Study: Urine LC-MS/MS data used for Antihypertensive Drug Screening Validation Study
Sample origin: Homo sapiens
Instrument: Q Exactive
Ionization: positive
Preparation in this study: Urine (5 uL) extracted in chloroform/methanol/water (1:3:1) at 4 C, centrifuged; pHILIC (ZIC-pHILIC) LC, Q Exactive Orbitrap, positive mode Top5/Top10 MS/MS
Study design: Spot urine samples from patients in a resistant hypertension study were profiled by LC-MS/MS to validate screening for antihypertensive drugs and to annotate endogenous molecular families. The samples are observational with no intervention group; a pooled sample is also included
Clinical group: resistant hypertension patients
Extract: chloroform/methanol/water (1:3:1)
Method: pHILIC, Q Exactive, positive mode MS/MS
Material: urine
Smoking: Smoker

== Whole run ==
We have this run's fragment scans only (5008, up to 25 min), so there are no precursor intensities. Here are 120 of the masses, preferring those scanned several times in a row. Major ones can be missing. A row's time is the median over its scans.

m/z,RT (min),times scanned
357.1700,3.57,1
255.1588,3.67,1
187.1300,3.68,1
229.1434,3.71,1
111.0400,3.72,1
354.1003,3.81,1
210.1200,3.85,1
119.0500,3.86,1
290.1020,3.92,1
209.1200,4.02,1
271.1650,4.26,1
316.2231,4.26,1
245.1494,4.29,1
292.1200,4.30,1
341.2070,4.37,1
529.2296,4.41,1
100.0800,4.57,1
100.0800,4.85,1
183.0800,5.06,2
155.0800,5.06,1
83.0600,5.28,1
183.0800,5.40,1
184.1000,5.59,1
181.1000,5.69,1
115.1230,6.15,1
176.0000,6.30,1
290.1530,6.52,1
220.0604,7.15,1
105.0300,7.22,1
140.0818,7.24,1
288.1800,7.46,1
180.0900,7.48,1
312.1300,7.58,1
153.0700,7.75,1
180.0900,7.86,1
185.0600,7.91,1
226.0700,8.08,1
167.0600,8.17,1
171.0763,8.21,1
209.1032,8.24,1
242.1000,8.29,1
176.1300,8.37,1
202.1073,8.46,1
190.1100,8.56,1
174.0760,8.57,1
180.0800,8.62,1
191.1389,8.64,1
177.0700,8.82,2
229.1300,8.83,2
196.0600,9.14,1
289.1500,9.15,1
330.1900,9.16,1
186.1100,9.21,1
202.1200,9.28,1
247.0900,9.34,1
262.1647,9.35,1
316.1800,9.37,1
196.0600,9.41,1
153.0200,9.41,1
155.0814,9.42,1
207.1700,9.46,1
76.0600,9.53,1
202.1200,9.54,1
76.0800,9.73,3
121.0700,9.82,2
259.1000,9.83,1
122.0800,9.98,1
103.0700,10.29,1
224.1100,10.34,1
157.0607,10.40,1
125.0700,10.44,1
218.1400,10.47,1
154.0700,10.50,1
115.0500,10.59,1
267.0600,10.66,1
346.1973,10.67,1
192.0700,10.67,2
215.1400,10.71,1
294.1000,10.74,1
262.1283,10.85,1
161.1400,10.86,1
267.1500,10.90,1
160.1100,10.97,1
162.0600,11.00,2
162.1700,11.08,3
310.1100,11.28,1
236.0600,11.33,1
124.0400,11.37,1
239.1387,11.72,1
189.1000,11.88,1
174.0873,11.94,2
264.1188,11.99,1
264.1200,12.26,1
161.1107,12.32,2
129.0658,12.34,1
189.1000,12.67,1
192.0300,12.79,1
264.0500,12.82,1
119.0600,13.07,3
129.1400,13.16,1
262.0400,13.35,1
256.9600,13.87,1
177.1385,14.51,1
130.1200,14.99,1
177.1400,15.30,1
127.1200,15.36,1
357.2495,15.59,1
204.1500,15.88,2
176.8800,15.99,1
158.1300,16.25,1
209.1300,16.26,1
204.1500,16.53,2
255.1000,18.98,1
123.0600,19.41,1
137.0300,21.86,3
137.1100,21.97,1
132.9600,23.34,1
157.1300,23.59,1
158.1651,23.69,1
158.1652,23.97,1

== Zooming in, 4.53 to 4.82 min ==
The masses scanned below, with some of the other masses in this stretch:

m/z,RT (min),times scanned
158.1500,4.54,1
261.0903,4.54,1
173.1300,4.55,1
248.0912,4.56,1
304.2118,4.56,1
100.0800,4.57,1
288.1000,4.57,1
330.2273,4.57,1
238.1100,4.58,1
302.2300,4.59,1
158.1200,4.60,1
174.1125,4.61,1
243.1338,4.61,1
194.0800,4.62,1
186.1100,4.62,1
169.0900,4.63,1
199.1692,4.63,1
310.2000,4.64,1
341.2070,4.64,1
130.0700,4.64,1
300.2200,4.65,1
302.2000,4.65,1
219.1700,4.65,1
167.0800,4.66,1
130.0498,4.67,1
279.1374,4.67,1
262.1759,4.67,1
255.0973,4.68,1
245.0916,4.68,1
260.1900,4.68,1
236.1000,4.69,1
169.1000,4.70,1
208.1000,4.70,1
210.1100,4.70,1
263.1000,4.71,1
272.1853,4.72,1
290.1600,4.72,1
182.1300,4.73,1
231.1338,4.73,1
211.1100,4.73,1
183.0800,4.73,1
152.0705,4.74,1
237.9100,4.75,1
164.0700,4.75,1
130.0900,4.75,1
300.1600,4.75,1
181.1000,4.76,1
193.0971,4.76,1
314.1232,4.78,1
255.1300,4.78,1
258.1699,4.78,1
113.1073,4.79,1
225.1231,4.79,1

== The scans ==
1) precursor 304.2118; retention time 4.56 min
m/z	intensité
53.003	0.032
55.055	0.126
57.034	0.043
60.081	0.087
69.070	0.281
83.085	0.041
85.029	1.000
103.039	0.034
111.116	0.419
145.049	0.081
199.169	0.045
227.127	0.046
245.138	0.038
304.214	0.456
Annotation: CAR 8:0;O, C15H29NO5, [M+H]+; acylcarnitine by its class-specific fragments.

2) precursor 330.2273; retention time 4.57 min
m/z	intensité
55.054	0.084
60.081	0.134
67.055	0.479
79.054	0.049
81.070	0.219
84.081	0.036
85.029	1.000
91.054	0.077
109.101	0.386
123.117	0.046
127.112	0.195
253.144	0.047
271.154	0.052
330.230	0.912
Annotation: Assigned product ions: 127.112 C8H15O+, 109.101 C8H13+, 85.029 C4H5O2+, 81.070 C6H9+, 67.055 C5H7+, 60.081 C3H10N+. Lipid: CAR 10:1;O (C17H31NO5, [M+H]+).

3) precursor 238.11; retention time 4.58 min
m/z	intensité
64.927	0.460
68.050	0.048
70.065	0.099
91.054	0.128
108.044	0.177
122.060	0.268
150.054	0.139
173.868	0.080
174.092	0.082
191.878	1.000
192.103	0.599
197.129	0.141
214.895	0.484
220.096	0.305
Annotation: Low-mass fragments fit 91.054 C7H7+, 70.065 C4H8N+. No formula scored well. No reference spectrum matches.

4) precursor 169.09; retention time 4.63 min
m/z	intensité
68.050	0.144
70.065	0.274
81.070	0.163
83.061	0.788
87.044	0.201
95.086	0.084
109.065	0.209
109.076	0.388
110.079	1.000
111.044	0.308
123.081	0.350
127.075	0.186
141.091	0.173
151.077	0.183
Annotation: No formula scored well. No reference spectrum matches.

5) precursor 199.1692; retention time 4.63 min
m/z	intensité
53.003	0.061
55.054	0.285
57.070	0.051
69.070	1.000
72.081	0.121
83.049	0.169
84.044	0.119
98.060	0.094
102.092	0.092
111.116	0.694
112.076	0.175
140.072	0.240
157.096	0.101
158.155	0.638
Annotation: Low-mass fragments fit 111.116 C8H15+, 83.049 C5H7O+, 69.070 C5H9+, 57.070 C4H9+, 55.054 C4H7+. No formula scored well. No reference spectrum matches.

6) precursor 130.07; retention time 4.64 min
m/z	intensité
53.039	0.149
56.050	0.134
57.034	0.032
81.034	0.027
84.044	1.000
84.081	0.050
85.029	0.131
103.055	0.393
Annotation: Low-mass fragments fit 84.081 C5H10N+, 56.050 C3H6N+, 53.039 C4H5+. No formula scored well. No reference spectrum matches.

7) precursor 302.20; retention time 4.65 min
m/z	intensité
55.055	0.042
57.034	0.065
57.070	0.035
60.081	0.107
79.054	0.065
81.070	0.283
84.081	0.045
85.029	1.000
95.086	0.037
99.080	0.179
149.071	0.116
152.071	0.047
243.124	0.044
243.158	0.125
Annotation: Low-mass fragments fit 99.080 C6H11O+, 85.029 C4H5O2+, 81.070 C6H9+, 79.054 C6H7+, 60.081 C3H10N+. Commonly read as 85.029 (the acylcarnitine marker), though other structures fit. No formula scored well. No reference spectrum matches.

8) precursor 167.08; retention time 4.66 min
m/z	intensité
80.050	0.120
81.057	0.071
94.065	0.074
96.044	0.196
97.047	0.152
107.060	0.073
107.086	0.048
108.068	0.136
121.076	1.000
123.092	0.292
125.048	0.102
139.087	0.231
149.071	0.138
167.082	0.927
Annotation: Low-mass fragments fit 121.076 C7H9N2+, 107.060 C6H7N2+, 96.044 C5H6NO+, 94.065 C6H8N+, 80.050 C5H6N+. No formula scored well. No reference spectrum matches.

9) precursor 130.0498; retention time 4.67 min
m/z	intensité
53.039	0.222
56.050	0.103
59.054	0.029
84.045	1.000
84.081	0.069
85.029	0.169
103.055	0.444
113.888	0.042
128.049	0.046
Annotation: Low-mass fragments fit 85.029 C4H5O2+, 84.045 C4H6NO+, 53.039 C4H5+. Commonly read as 84.045 (glutamate or glutamine fragment), though other structures fit. No formula scored well. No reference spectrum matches.

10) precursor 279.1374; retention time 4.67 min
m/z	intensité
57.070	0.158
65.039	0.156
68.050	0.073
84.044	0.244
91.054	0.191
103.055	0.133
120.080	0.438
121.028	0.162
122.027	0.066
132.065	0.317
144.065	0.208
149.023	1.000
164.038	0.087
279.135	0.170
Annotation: Low-mass fragments fit 144.065 C6H10NO3+, 132.065 C5H10NO3+, 121.028 C7H5O2+, 91.054 C7H7+, 84.044 C4H6NO+. Commonly read as 91.054 (benzyl or tropylium), 84.044 (glutamate or glutamine fragment), though other structures fit. No formula scored well. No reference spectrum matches.

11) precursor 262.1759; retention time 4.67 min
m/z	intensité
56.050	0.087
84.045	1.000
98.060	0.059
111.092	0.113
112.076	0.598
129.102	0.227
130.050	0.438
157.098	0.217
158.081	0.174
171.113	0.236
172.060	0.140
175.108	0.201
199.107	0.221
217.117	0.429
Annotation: Low-mass fragments fit 158.081 C7H12NO3+, 130.050 C5H8NO3+, 112.076 C6H10NO+, 111.092 C6H11N2+, 84.045 C4H6NO+. Commonly read as 84.045 (glutamate or glutamine fragment), though other structures fit. No formula scored well. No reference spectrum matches.

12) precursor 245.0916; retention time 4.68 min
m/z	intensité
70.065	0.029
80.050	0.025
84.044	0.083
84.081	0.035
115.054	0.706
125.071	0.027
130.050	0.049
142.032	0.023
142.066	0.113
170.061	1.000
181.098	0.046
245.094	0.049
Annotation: Low-mass fragments fit 142.066 C10H8N+, 115.054 C9H7+, 84.044 C4H6NO+. No formula scored well. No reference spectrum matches.

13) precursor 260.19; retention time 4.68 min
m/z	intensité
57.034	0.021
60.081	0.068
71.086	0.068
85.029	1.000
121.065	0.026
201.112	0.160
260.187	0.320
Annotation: Low-mass fragments fit 71.086 C5H11+, 60.081 C3H10N+. No formula scored well. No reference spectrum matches.

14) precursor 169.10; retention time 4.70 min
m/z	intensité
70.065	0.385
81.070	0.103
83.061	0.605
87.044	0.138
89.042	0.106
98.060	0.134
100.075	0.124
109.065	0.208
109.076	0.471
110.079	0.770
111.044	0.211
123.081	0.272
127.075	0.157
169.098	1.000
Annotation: Low-mass fragments fit 81.070 C6H9+. No formula scored well. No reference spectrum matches.

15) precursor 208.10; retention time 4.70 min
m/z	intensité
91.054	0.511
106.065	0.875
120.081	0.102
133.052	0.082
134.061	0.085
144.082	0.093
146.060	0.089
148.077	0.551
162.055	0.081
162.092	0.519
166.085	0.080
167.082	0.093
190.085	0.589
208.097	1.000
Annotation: No formula scored well. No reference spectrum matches.

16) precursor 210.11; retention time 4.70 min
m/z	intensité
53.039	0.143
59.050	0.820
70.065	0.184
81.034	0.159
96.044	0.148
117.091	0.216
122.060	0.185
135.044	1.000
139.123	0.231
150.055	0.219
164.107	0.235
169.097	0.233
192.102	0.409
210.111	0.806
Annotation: Low-mass fragments fit 169.097 C8H13N2O2+, 117.091 C6H13O2+, 70.065 C4H8N+, 59.050 C3H7O+, 53.039 C4H5+. Commonly read as 70.065 (proline immonium), though other structures fit. No formula scored well. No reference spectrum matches.

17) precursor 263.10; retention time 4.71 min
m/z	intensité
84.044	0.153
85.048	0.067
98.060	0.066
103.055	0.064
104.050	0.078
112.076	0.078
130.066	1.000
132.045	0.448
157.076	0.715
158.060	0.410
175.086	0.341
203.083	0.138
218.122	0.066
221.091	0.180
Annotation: Low-mass fragments fit 112.076 C6H10NO+, 103.055 C8H7+, 98.060 C5H8NO+, 84.044 C4H6NO+. Commonly read as 84.044 (glutamate or glutamine fragment), though other structures fit. No formula scored well. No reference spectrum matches.

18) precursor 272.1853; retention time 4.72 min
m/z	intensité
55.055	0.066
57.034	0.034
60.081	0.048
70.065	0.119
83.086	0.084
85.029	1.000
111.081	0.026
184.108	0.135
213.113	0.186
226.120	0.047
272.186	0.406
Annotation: Lipid: CAR 7:1 (C14H25NO4, [M+H]+).

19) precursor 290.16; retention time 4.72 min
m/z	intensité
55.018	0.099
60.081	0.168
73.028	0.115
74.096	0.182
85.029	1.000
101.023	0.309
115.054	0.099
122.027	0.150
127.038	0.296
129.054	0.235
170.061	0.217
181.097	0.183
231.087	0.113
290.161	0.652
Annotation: Fragment formulas: 101.023 C4H5O3+, 85.029 C4H5O2+. Lipid: CAR 6:1;O2 (C13H23NO6, [M+H]+).

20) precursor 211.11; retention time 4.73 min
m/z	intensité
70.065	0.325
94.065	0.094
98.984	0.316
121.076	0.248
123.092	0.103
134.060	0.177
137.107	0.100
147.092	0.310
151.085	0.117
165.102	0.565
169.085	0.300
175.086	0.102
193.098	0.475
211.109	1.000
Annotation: Low-mass fragments fit 147.092 C9H11N2+. No formula scored well. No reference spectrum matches.

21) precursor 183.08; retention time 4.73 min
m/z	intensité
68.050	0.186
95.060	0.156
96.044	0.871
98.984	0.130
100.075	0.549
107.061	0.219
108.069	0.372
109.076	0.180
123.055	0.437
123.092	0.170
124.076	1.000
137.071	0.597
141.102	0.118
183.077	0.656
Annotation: No formula scored well. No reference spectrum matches.

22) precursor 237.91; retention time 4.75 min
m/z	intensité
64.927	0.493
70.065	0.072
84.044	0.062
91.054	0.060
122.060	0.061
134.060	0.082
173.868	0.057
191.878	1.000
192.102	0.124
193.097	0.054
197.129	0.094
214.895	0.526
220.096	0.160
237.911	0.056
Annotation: Likely inorganic or metal-containing ion.

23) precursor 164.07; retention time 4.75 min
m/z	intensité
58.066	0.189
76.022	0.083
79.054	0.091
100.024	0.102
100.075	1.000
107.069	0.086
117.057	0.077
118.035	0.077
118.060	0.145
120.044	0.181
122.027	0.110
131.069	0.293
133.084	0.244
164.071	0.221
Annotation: Low-mass fragments fit 100.075 C5H10NO+, 79.054 C6H7+, 58.066 C3H8N+. No formula scored well. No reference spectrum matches.

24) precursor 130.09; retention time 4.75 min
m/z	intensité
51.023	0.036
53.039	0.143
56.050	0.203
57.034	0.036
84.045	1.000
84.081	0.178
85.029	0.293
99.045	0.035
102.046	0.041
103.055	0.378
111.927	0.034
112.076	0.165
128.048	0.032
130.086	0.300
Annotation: No formula scored well. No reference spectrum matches.

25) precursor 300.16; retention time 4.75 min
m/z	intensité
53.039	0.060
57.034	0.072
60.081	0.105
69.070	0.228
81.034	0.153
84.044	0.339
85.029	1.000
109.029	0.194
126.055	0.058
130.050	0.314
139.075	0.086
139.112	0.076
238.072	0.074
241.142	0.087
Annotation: Low-mass fragments fit 130.050 C5H8NO3+, 109.029 C6H5O2+, 85.029 C4H5O2+, 84.044 C4H6NO+, 69.070 C5H9+. Commonly read as 85.029 (the acylcarnitine marker), 84.044 (glutamate or glutamine fragment), though other structures fit. No formula scored well. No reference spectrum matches.

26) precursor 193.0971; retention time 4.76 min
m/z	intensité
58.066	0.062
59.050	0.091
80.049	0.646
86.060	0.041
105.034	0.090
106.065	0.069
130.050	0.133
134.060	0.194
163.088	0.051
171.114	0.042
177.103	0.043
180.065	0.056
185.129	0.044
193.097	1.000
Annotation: Level 3: C10H12N2O2 | [M+H]+ | 3-Hydroxycotinine or isomer | N1(C)C(=O)C(O)CC1c1cccnc1

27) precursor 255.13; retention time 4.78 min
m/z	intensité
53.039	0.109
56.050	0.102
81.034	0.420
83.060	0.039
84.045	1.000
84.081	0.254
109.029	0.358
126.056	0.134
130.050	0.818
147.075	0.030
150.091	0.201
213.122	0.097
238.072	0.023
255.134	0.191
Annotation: Low-mass fragments fit 130.050 C5H8NO3+, 84.081 C5H10N+, 84.045 C4H6NO+, 56.050 C3H6N+, 53.039 C4H5+. Commonly read as 84.081 (lysine or pipecolate immonium), 84.045 (glutamate or glutamine fragment), though other structures fit. No formula scored well. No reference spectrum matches.

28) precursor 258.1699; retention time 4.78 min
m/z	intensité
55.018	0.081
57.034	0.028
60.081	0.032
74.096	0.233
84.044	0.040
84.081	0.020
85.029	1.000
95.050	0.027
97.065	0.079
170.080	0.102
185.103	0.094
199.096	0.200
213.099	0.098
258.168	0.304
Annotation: acylcarnitine; CAR 6:1; C13H23NO4; [M+H]+. Double-bond position and branching are not determined.

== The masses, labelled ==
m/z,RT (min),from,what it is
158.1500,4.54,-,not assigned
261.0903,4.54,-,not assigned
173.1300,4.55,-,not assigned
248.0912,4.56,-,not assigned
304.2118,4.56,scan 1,"CAR 8:0;O, C15H29NO5 [M+H]+"
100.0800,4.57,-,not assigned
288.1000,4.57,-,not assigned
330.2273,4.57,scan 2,"CAR 10:1;O, C17H31NO5 [M+H]+"
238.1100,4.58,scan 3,not assigned
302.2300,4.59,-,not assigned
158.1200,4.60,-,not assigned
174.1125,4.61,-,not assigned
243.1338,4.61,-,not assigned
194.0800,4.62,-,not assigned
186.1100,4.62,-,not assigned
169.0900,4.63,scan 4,not assigned
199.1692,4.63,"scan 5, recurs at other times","not assigned (perhaps background, or a peak's tail)"
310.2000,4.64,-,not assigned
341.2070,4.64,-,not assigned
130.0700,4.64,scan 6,not assigned
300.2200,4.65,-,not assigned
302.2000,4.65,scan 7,not assigned
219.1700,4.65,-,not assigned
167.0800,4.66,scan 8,not assigned
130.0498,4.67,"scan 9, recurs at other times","not assigned (perhaps background, or a peak's tail)"
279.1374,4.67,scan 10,not assigned
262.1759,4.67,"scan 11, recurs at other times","not assigned (perhaps background, or a peak's tail)"
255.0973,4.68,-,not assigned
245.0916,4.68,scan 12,not assigned
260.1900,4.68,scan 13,not assigned
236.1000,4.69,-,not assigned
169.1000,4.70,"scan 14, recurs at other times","not assigned (perhaps background, or a peak's tail)"
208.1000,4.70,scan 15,not assigned
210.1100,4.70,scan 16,not assigned
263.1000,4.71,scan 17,not assigned
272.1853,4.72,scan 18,"CAR 7:1, C14H25NO4 [M+H]+"
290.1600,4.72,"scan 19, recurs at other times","CAR 6:1;O2, C13H23NO6 [M+H]+ (perhaps background, or a peak's tail)"
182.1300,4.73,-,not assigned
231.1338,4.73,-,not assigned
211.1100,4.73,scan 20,not assigned
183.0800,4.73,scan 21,not assigned
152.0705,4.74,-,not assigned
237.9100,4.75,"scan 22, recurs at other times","probably an inorganic or metal-containing ion (perhaps background, or a peak's tail)"
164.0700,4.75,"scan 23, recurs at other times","not assigned (perhaps background, or a peak's tail)"
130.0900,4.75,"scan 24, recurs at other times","not assigned (perhaps background, or a peak's tail)"
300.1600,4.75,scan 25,not assigned
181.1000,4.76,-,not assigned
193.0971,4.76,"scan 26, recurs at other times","tentatively 3-Hydroxycotinine or an isomer, C10H12N2O2 [M+H]+ (perhaps background, or a peak's tail)"
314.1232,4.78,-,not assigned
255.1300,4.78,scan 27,not assigned
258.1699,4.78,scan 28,"CAR 6:1, C13H23NO4 [M+H]+"
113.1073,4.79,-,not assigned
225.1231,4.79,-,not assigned